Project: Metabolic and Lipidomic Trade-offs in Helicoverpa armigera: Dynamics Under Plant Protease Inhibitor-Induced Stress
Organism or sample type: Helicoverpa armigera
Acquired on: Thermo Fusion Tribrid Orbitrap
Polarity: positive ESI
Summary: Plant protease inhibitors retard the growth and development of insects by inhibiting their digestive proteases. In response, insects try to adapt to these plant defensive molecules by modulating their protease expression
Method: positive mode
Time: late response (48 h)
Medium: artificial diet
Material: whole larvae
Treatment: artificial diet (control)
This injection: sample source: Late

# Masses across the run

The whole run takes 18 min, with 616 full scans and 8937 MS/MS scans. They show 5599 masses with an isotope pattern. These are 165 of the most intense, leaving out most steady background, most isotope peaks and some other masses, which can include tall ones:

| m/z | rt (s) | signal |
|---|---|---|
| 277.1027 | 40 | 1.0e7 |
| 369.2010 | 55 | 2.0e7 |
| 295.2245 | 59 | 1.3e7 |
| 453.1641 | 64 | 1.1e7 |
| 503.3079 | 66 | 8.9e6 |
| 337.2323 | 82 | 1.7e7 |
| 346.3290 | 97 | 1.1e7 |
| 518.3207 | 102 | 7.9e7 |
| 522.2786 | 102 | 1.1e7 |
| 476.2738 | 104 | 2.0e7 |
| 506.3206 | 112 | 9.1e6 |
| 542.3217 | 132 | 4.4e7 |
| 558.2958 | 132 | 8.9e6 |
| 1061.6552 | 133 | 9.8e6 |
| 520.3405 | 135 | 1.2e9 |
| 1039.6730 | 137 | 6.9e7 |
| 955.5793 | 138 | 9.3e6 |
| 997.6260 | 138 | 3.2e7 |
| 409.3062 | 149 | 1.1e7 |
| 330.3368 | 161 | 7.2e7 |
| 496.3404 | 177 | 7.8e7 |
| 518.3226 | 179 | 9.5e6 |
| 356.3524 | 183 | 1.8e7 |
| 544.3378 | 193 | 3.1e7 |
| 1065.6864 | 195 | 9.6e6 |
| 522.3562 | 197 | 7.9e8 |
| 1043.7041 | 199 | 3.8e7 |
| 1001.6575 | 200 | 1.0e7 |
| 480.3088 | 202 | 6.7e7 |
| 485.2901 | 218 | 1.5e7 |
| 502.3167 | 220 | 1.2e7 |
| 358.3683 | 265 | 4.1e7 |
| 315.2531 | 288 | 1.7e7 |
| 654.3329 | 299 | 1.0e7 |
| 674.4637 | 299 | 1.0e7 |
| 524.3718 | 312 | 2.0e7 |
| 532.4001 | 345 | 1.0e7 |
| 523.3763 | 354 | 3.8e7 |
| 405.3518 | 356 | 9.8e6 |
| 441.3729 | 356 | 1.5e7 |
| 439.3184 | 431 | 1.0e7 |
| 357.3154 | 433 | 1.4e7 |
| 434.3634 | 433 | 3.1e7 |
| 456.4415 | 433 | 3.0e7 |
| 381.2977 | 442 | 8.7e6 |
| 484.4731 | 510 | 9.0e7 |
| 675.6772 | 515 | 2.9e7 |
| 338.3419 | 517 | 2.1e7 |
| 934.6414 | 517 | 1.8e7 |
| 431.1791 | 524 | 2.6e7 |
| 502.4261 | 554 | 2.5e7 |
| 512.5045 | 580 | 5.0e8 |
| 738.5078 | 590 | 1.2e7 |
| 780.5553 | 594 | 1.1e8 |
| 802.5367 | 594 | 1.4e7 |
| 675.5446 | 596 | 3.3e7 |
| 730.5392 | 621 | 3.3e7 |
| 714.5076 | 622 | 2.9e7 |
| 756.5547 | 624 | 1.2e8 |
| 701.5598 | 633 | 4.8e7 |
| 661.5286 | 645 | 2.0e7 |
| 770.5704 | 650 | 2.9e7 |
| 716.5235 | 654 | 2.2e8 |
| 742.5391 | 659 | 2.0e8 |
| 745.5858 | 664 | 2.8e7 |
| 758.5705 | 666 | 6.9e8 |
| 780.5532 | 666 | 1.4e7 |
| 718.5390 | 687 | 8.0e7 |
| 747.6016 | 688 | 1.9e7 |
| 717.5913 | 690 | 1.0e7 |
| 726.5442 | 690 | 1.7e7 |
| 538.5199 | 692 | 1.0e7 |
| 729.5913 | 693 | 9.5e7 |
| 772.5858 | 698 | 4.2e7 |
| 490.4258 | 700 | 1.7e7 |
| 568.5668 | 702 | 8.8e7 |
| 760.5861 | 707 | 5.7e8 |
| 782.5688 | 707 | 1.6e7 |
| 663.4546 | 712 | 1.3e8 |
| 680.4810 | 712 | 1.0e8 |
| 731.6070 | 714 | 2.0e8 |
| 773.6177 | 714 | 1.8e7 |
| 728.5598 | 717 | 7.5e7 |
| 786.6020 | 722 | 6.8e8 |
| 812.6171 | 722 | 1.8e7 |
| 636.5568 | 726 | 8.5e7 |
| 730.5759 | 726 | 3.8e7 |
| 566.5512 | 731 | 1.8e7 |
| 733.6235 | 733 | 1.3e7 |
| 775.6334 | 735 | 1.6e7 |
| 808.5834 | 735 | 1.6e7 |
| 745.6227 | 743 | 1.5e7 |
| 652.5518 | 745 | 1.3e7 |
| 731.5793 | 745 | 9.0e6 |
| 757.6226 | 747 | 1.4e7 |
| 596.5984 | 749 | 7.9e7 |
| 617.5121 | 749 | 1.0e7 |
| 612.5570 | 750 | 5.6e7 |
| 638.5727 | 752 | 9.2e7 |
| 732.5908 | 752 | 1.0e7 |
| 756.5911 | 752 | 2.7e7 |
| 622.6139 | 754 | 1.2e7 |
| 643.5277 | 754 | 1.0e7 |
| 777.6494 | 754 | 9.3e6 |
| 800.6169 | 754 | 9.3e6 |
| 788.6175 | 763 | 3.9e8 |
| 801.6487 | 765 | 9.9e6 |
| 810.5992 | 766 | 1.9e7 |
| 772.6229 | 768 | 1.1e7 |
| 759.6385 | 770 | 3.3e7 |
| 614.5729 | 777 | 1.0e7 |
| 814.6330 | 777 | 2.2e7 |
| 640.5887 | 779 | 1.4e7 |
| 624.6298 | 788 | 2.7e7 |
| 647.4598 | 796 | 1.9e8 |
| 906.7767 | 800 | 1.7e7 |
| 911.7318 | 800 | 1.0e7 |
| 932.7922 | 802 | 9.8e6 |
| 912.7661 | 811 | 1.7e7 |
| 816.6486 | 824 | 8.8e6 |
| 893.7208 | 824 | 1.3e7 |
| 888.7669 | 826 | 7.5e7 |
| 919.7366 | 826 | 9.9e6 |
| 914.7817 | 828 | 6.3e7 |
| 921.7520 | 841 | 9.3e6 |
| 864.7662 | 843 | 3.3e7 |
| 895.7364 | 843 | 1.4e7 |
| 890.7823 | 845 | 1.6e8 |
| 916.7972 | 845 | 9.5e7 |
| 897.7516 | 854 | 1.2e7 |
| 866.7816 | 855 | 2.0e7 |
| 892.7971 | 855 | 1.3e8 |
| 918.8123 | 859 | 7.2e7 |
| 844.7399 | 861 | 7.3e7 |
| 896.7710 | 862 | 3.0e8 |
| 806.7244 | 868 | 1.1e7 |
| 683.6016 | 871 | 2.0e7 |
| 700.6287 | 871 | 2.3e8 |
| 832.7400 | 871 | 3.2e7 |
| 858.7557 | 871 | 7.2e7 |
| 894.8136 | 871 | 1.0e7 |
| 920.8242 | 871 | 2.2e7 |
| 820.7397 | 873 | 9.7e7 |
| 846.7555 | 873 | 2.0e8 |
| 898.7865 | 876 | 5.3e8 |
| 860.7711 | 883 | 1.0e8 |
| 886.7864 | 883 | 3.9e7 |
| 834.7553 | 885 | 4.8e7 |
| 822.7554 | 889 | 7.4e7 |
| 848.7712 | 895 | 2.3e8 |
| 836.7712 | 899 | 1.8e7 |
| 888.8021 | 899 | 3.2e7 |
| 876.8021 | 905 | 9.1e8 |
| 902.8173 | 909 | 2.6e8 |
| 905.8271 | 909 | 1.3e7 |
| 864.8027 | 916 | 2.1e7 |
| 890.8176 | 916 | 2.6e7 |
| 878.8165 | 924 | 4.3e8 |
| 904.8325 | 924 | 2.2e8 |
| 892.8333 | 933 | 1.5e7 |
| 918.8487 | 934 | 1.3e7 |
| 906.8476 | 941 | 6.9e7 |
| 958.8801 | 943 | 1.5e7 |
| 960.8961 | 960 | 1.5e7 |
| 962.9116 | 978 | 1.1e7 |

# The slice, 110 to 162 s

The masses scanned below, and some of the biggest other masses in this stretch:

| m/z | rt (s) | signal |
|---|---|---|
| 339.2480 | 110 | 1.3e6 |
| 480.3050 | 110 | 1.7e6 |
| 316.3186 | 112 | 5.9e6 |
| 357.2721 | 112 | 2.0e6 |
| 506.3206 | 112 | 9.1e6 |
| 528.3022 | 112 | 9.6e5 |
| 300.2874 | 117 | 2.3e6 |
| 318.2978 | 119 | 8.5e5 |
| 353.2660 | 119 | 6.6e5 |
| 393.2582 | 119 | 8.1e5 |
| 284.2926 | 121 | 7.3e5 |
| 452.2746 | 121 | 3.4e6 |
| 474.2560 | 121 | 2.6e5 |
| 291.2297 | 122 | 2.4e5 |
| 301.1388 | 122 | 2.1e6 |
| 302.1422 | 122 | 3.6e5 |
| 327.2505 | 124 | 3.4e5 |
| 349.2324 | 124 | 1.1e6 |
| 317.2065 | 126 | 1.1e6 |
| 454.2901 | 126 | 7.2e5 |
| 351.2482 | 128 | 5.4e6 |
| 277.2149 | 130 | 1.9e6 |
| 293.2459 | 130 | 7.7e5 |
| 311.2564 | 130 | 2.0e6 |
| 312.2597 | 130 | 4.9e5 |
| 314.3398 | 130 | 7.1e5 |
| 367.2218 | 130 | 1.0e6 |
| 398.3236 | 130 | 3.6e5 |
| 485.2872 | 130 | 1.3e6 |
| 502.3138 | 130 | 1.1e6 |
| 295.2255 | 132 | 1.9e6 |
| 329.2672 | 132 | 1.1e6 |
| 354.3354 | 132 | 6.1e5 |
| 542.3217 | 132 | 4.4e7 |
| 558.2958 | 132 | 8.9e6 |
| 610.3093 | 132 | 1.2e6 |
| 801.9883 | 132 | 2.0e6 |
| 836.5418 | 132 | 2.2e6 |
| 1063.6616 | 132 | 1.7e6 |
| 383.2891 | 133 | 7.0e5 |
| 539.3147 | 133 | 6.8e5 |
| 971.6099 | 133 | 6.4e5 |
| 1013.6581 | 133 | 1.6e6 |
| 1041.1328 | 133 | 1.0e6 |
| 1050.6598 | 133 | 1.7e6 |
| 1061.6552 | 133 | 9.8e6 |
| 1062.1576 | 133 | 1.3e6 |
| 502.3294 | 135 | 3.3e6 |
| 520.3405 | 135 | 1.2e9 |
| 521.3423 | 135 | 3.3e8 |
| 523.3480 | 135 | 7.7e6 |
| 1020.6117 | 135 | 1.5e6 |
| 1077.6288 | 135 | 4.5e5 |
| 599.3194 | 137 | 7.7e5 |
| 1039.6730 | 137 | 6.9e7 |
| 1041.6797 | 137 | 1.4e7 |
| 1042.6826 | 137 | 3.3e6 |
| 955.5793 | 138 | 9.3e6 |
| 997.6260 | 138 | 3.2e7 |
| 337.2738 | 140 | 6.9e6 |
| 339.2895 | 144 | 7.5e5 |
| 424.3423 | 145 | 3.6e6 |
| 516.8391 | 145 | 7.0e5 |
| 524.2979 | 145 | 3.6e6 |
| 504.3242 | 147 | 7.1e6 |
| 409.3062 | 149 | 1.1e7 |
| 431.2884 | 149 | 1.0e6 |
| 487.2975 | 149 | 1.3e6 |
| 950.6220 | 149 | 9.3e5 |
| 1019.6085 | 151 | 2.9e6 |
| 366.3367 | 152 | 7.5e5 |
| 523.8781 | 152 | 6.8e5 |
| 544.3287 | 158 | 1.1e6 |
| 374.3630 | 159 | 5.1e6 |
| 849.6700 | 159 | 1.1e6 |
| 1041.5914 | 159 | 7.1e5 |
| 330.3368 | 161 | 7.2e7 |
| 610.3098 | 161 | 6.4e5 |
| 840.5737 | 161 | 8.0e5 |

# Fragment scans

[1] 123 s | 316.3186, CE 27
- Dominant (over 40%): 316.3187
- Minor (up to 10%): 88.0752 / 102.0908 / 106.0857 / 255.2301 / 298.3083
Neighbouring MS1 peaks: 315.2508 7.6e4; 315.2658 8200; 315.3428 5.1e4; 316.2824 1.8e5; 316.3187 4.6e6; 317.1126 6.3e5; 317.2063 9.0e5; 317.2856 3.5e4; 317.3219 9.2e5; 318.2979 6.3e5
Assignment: Low-mass fragments fit 106.0857 C4H12NO2+, 102.0908 C5H12NO+, 88.0752 C4H10NO+.

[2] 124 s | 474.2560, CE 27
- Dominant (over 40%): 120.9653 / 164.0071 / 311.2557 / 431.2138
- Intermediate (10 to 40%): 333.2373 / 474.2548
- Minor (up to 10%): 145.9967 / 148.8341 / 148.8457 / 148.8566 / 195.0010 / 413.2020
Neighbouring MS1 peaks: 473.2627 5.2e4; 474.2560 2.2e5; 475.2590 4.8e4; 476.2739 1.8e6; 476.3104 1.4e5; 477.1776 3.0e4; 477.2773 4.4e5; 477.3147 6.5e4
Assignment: Best ion formula, uncertain: C20H36N5O8+. The call may need more than this one scan.

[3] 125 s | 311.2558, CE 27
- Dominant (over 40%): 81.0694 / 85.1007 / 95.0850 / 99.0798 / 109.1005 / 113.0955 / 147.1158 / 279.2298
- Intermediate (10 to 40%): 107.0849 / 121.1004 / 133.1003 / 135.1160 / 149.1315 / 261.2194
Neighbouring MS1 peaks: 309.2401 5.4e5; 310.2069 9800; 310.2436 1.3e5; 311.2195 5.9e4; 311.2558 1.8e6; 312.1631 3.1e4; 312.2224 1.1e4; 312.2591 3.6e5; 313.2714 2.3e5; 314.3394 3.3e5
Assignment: Low-mass fragments fit 113.0955 C7H13O+, 109.1005 C8H13+, 99.0798 C6H11O+, 95.0850 C7H11+, 81.0694 C6H9+.

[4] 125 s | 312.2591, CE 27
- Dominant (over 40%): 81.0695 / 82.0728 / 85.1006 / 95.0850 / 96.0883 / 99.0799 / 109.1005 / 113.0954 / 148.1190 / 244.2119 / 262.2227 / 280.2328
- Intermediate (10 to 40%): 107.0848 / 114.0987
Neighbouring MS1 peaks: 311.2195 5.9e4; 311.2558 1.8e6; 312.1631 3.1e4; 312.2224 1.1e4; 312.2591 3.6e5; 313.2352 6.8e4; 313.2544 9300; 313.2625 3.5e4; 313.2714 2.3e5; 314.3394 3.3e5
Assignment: Low-mass fragments fit 109.1005 C8H13+, 99.0799 C6H11O+, 95.0850 C7H11+, 85.1006 C6H13+, 81.0695 C6H9+.

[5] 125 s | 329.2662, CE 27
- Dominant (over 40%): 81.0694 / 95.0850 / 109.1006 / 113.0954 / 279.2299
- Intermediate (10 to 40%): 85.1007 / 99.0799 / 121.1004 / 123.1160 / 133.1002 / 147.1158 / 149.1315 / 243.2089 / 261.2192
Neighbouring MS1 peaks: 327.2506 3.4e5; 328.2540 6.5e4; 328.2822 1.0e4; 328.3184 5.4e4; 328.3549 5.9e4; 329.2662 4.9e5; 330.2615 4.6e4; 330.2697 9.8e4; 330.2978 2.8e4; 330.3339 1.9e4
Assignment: Low-mass fragments fit 113.0954 C7H13O+, 109.1006 C8H13+, 95.0850 C7H11+, 85.1007 C6H13+, 81.0694 C6H9+.

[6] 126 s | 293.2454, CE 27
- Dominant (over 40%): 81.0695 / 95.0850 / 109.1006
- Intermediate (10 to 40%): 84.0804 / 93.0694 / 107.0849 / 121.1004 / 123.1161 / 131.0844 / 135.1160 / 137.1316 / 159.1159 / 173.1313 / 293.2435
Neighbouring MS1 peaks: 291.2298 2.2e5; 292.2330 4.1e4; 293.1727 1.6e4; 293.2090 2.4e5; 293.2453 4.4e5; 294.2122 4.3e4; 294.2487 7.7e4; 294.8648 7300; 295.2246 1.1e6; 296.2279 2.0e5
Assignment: Low-mass fragments fit 137.1316 C10H17+, 123.1161 C9H15+, 109.1006 C8H13+, 95.0850 C7H11+, 81.0695 C6H9+.

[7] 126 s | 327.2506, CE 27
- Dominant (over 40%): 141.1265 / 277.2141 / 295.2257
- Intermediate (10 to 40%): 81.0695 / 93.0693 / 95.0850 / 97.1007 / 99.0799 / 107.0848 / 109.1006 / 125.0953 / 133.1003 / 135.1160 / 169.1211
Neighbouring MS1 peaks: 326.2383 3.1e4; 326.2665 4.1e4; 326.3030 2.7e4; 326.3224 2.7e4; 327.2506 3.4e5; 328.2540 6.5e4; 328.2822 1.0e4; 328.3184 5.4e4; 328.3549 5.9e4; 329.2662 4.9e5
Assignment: Low-mass fragments fit 169.1211 C10H17O2+, 141.1265 C9H17O+, 125.0953 C8H13O+, 109.1006 C8H13+, 99.0799 C6H11O+.

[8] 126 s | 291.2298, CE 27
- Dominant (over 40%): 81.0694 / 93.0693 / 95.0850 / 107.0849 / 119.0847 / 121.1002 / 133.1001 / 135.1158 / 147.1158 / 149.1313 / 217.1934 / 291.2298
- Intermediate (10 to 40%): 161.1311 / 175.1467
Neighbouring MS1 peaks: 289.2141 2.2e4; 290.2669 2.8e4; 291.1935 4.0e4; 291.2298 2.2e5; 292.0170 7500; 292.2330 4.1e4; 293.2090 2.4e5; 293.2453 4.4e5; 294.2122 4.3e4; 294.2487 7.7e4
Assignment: Low-mass fragments fit 135.1158 C10H15+, 121.1002 C9H13+, 107.0849 C8H11+, 95.0850 C7H11+, 93.0693 C7H9+.

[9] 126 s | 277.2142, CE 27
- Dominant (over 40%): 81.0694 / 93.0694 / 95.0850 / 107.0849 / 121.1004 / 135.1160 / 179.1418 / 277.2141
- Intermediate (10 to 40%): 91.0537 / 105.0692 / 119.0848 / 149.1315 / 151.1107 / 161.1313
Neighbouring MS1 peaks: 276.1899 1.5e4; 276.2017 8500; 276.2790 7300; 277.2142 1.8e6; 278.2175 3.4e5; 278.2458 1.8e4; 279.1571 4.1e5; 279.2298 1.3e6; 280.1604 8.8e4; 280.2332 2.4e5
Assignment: Low-mass fragments fit 135.1160 C10H15+, 121.1004 C9H13+, 107.0849 C8H11+, 93.0694 C7H9+, 81.0694 C6H9+. Tentative formulas, best first: C16H30NaO2+, score 0.17.

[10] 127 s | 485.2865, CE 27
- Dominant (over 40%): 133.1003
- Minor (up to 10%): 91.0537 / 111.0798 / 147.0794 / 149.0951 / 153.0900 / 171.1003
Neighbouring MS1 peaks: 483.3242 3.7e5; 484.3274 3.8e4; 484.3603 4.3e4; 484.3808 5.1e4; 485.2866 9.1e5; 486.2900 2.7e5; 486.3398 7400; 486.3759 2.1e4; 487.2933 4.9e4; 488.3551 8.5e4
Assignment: Low-mass fragments fit 149.0951 C10H13O+, 133.1003 C10H13+. Tentative formulas, best first: C22H46O9P+, score 0.19.

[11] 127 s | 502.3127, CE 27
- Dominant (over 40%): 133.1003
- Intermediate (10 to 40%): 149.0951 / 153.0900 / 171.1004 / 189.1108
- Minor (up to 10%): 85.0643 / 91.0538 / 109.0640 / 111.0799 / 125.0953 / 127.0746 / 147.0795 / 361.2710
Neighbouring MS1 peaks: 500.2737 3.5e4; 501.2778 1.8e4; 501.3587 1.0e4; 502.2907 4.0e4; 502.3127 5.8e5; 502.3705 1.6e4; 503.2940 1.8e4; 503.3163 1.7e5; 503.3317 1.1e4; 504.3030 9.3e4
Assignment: Low-mass fragments fit 171.1004 C9H15O3+, 149.0951 C10H13O+, 133.1003 C10H13+, 111.0799 C7H11O+. Tentative formulas, best first: C22H49NO9P+, score 0.08.

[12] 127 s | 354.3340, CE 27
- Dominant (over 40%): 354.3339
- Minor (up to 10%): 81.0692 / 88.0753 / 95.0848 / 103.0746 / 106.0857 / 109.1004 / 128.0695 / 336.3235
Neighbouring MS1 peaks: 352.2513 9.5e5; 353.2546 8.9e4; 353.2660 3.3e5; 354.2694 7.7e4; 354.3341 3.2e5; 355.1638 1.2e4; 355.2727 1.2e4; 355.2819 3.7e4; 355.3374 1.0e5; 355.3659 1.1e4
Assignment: Best ion formula, uncertain: C22H44NO2+.

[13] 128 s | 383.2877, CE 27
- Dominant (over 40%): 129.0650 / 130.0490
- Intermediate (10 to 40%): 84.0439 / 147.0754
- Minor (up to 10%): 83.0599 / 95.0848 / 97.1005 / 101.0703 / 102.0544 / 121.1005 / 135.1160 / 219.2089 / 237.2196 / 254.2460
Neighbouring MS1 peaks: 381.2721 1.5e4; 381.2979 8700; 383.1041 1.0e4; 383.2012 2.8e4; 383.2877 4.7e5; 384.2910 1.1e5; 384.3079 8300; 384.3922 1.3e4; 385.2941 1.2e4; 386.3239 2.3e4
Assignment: Low-mass fragments fit 147.0754 C5H11N2O3+, 130.0490 C5H8NO3+, 129.0650 C5H9N2O2+, 84.0439 C4H6NO+, 83.0599 C4H7N2+.

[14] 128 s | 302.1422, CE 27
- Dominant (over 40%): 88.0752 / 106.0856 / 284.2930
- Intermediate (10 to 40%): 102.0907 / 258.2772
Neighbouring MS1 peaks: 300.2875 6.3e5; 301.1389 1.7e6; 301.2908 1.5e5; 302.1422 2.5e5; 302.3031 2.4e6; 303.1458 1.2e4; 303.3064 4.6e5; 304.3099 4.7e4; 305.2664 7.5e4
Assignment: Low-mass fragments fit 106.0856 C4H12NO2+, 102.0907 C5H12NO+, 88.0752 C4H10NO+. The spectrum may be mixed.

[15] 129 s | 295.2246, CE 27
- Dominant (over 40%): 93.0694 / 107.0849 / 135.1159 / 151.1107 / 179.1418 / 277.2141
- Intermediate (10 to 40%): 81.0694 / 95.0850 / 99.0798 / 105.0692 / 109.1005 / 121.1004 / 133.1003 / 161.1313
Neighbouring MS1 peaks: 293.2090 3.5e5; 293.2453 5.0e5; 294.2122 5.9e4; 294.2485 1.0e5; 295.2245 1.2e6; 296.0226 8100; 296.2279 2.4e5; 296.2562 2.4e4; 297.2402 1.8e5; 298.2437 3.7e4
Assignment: Low-mass fragments fit 151.1107 C10H15O+, 135.1159 C10H15+, 121.1004 C9H13+, 107.0849 C8H11+, 93.0694 C7H9+.

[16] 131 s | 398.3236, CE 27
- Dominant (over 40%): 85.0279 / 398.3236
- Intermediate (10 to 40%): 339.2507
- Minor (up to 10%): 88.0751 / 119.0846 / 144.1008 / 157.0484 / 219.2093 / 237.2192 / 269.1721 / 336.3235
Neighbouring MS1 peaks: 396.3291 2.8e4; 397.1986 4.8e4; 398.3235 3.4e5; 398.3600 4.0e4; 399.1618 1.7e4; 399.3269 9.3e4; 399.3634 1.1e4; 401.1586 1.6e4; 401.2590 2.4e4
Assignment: Low-mass fragments fit 144.1008 C7H14NO2+, 85.0279 C4H5O2+.

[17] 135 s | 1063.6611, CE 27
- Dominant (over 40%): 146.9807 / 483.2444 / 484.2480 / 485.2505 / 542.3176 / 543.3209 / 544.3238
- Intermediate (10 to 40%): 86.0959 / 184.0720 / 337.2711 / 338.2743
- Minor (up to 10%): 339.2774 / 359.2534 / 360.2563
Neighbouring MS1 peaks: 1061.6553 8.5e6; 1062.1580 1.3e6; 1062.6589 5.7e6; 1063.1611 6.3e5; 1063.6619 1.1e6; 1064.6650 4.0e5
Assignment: Best ion formula, uncertain: C52H100N2NaO14P2+. The selected precursor is its M+2 isotope peak.

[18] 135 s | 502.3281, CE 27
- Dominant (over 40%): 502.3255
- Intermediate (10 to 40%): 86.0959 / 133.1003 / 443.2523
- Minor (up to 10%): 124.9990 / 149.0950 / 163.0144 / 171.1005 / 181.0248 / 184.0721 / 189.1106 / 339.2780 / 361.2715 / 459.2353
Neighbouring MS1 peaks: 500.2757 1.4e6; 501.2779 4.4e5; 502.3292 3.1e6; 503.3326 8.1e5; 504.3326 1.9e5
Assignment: Precursor loses C3H9N to 443.2523. Tentatively the lipid LPC 18:2 (C26H50NO7P, [M+H-H2O]+).

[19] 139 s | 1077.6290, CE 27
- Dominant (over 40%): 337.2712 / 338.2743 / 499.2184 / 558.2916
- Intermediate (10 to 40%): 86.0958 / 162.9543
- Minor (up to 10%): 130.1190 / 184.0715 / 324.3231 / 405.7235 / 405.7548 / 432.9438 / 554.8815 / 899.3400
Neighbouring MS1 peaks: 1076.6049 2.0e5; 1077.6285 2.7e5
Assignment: Comes out with scan 18, and together they fit one molecule, C26H50NO7P, as [M+H-H2O]+ there and [2M+K]+ here. That would make the ion C52H100KN2O14P2+.

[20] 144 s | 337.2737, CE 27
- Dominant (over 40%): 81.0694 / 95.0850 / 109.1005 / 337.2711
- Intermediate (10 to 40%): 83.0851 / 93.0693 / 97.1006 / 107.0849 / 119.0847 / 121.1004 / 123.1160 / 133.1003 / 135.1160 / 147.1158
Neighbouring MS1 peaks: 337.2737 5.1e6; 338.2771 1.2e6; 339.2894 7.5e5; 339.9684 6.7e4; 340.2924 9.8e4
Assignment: The ion is C21H37O3+.

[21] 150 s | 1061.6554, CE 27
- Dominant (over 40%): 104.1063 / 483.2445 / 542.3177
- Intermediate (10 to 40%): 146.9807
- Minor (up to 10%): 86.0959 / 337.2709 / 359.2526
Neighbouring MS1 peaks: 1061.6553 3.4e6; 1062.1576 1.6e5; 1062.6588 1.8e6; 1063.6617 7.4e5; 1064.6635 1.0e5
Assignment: This mass peaks at the same time as that of scan 18, and together they fit one molecule, C26H50NO7P, as [M+H-H2O]+ there and [2M+Na]+ here. That would make the ion C52H100N2NaO14P2+.

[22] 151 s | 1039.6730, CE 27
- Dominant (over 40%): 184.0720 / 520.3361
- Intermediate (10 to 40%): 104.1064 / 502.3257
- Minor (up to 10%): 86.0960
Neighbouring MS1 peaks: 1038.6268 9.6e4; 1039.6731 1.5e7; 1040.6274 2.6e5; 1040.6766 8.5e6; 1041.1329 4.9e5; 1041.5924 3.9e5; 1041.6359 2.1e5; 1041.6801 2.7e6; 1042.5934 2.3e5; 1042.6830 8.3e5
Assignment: Best ion formula, uncertain: C52H101N2O14P2+. Likely class: Glycerophospholipids.

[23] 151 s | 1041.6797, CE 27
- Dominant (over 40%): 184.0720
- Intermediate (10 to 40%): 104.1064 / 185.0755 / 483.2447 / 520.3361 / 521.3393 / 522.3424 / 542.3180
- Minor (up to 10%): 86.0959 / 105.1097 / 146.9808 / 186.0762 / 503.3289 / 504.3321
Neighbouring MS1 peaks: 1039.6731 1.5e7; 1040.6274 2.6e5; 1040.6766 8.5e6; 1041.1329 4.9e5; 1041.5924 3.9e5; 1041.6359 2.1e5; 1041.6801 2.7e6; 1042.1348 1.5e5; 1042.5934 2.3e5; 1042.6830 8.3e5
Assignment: Best ion formula, uncertain: C52H101N2O14P2+. The selected precursor is its M+2 isotope peak.

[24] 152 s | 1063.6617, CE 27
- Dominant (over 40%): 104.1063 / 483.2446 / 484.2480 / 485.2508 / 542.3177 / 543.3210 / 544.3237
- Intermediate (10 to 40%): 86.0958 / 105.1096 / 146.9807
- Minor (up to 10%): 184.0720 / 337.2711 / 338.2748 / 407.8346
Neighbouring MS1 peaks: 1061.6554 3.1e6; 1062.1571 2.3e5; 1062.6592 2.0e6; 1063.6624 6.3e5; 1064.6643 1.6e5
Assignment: Best ion formula, uncertain: C52H100N2NaO14P2+. The selected precursor is its M+2 isotope peak.

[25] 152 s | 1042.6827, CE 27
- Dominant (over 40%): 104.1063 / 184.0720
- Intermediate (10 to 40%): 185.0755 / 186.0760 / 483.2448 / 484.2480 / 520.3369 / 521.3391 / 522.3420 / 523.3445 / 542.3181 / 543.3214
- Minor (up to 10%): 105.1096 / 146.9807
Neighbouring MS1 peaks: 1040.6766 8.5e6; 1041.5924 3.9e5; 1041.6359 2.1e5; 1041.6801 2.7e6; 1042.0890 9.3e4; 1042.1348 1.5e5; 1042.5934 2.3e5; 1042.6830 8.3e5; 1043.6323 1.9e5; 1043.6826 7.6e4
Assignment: Low-mass fragments fit 104.1063 C5H14NO+.

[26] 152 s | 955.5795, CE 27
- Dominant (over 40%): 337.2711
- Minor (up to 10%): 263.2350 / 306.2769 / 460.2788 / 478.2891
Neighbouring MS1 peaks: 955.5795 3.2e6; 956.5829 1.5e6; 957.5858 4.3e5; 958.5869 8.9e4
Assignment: Best ion formula, uncertain: C46H89N2O14P2+.

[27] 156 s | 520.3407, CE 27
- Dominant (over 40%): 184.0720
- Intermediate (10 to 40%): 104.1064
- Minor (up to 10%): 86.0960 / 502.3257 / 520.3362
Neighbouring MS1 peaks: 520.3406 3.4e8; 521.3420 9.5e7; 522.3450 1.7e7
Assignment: [M+H]+ of LPC 18:2, C26H50NO7P (rule-based lipid annotation). The chain is known only by its carbons and double bonds.

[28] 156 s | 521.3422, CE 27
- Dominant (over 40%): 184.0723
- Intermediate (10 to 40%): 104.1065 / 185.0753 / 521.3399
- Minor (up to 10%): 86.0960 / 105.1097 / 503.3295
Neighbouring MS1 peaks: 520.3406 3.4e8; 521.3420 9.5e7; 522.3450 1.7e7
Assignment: Probably LPC 18:2, C26H50NO7P, as [M+H]+. The selected precursor is its M+1 isotope peak.

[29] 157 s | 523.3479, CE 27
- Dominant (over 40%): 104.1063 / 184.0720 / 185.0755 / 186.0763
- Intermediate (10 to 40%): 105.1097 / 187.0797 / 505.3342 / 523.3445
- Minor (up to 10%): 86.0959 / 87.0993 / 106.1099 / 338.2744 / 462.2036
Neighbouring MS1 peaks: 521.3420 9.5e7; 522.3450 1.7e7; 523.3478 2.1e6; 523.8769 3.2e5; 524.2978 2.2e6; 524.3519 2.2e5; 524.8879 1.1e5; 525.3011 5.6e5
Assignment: Precursor loses H2O to 505.3342. Low-mass fragments fit 104.1063 C5H14NO+, 86.0959 C5H12N+.

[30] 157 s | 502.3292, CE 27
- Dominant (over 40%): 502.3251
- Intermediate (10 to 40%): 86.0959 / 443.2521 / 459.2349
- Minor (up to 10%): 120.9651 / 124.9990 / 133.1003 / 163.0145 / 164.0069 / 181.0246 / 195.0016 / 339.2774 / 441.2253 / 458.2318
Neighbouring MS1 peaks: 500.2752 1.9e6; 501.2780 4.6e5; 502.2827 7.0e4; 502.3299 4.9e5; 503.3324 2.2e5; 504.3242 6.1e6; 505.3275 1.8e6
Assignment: Precursor loses C3H9N to 443.2521. Best ion formula, uncertain: C26H49NO6P+.

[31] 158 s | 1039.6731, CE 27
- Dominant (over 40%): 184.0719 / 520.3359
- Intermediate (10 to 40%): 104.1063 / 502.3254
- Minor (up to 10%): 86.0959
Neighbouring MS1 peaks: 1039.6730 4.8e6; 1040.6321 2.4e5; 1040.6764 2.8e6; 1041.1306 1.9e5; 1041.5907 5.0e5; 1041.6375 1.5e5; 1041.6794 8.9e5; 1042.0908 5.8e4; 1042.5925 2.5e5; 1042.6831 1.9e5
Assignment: Elutes with scan 27, and the two masses fit one molecule, C26H50NO7P, as [M+H]+ there and [2M+H]+ here. The ion is then C52H101N2O14P2+.

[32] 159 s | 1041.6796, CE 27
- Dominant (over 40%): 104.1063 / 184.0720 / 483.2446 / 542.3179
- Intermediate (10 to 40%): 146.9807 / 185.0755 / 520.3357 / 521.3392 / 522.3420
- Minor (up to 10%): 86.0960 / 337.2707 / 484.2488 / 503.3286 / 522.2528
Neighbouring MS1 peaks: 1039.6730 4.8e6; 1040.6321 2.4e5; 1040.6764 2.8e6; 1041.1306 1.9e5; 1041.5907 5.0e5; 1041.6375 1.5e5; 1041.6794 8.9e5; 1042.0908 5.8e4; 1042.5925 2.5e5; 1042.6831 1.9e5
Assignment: Best ion formula, uncertain: C52H101N2O14P2+. The selected precursor is its M+2 isotope peak. The spectrum may be mixed.

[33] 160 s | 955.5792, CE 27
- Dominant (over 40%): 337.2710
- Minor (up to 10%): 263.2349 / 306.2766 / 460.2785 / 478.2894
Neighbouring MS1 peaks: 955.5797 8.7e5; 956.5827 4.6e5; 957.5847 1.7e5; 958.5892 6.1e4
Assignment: Best ion formula, uncertain: C46H89N2O14P2+. Likely class: Glycerophospholipids.

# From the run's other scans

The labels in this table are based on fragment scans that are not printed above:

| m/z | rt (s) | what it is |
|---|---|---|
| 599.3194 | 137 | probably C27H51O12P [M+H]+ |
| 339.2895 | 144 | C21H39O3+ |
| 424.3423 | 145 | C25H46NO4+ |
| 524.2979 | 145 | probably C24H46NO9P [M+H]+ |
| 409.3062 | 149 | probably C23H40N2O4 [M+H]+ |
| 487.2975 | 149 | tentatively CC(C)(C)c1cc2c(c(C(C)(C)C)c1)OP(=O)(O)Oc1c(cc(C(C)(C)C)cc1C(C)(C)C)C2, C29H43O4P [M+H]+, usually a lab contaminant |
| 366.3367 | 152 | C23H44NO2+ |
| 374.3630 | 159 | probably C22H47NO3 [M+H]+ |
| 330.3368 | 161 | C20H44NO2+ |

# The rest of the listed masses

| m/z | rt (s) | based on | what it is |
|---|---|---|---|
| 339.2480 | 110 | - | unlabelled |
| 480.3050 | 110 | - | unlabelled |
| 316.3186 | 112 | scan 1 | unlabelled |
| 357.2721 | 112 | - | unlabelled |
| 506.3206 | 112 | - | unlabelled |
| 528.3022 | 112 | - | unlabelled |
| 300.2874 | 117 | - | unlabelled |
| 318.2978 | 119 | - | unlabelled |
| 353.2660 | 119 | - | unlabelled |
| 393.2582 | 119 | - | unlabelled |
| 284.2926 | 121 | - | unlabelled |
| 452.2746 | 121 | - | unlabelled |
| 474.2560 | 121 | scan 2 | tentatively C20H36N5O8+ |
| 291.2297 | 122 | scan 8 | unlabelled |
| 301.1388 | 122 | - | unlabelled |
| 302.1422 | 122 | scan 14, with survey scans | probably an isotope peak of 301.1388 |
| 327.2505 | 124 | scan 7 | unlabelled |
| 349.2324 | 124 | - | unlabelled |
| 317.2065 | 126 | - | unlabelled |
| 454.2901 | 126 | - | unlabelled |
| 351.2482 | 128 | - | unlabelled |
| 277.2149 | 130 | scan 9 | unlabelled |
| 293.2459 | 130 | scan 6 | unlabelled |
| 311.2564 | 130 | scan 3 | unlabelled |
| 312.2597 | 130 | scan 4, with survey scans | probably an isotope peak of 311.2564 |
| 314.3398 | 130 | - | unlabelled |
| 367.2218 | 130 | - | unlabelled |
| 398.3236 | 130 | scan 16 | unlabelled |
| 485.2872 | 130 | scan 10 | unlabelled |
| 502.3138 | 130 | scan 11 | unlabelled |
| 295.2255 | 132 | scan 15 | unlabelled |
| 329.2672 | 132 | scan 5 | unlabelled |
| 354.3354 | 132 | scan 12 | tentatively C22H44NO2+ |
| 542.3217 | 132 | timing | probably [M+Na]+ of the molecule that gives 520.3405 (LPC 18:2) |
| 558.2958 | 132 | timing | probably [M+K]+ of the molecule that gives 520.3405 (LPC 18:2) |
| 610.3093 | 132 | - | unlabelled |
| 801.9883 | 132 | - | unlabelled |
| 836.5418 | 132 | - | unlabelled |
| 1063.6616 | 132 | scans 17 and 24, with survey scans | probably an isotope peak of 1061.6552 |
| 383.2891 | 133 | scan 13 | unlabelled |
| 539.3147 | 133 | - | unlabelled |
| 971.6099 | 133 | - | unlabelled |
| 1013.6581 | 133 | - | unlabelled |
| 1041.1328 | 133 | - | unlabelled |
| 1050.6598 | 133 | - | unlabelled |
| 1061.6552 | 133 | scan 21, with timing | probably [2M+Na]+ of the molecule that gives 520.3405 (LPC 18:2) |
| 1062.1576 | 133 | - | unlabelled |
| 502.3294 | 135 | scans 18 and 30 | tentatively LPC 18:2, C26H50NO7P [M+H-H2O]+ |
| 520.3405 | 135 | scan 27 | LPC 18:2, C26H50NO7P [M+H]+ |
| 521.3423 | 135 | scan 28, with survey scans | probably an isotope peak of 520.3405 |
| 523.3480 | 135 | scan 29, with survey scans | probably an isotope peak of 520.3405 |
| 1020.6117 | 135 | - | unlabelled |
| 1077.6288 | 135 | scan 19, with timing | probably [2M+K]+ of the molecule that gives 520.3405 (LPC 18:2) |
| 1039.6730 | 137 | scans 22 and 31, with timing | probably [2M+H]+ of the molecule that gives 520.3405 (LPC 18:2) |
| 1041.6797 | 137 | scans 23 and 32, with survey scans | probably an isotope peak of 1039.6730 |
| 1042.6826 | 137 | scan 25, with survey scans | probably an isotope peak of 1039.6730 |
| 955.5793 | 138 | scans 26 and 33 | tentatively C46H89N2O14P2+ |
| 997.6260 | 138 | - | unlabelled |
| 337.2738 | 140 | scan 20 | C21H37O3+ |
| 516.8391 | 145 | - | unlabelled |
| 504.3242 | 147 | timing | probably [M+NH4]+ of the molecule that gives 487.2975 (C29H43O4P), usually a lab contaminant |
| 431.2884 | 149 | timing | probably [M+Na]+ of the molecule that gives 409.3062 (C23H40N2O4) |
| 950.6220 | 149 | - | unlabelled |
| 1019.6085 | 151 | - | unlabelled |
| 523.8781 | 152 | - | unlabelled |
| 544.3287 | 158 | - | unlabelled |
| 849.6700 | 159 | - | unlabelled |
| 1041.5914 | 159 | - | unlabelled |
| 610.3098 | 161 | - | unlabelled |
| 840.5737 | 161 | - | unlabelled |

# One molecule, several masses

- At 135 s, 6 masses probably come from one molecule, LPC 18:2 (C26H50NO7P): 520.3405 [M+H]+, 542.3217 [M+Na]+, 558.2958 [M+K]+, 1039.6730 [2M+H]+, 1061.6552 [2M+Na]+ and 1077.6288 [2M+K]+.
- At 149 s, 2 masses probably come from one molecule, tentatively CC(C)(C)c1cc2c(c(C(C)(C)C)c1)OP(=O)(O)Oc1c(cc(C(C)(C)C)cc1C(C)(C)C)C2 (C29H43O4P), usually a lab contaminant: 487.2975 [M+H]+ and 504.3242 [M+NH4]+.
- At 149 s, 2 masses probably come from one molecule, C23H40N2O4: 409.3062 [M+H]+ and 431.2884 [M+Na]+.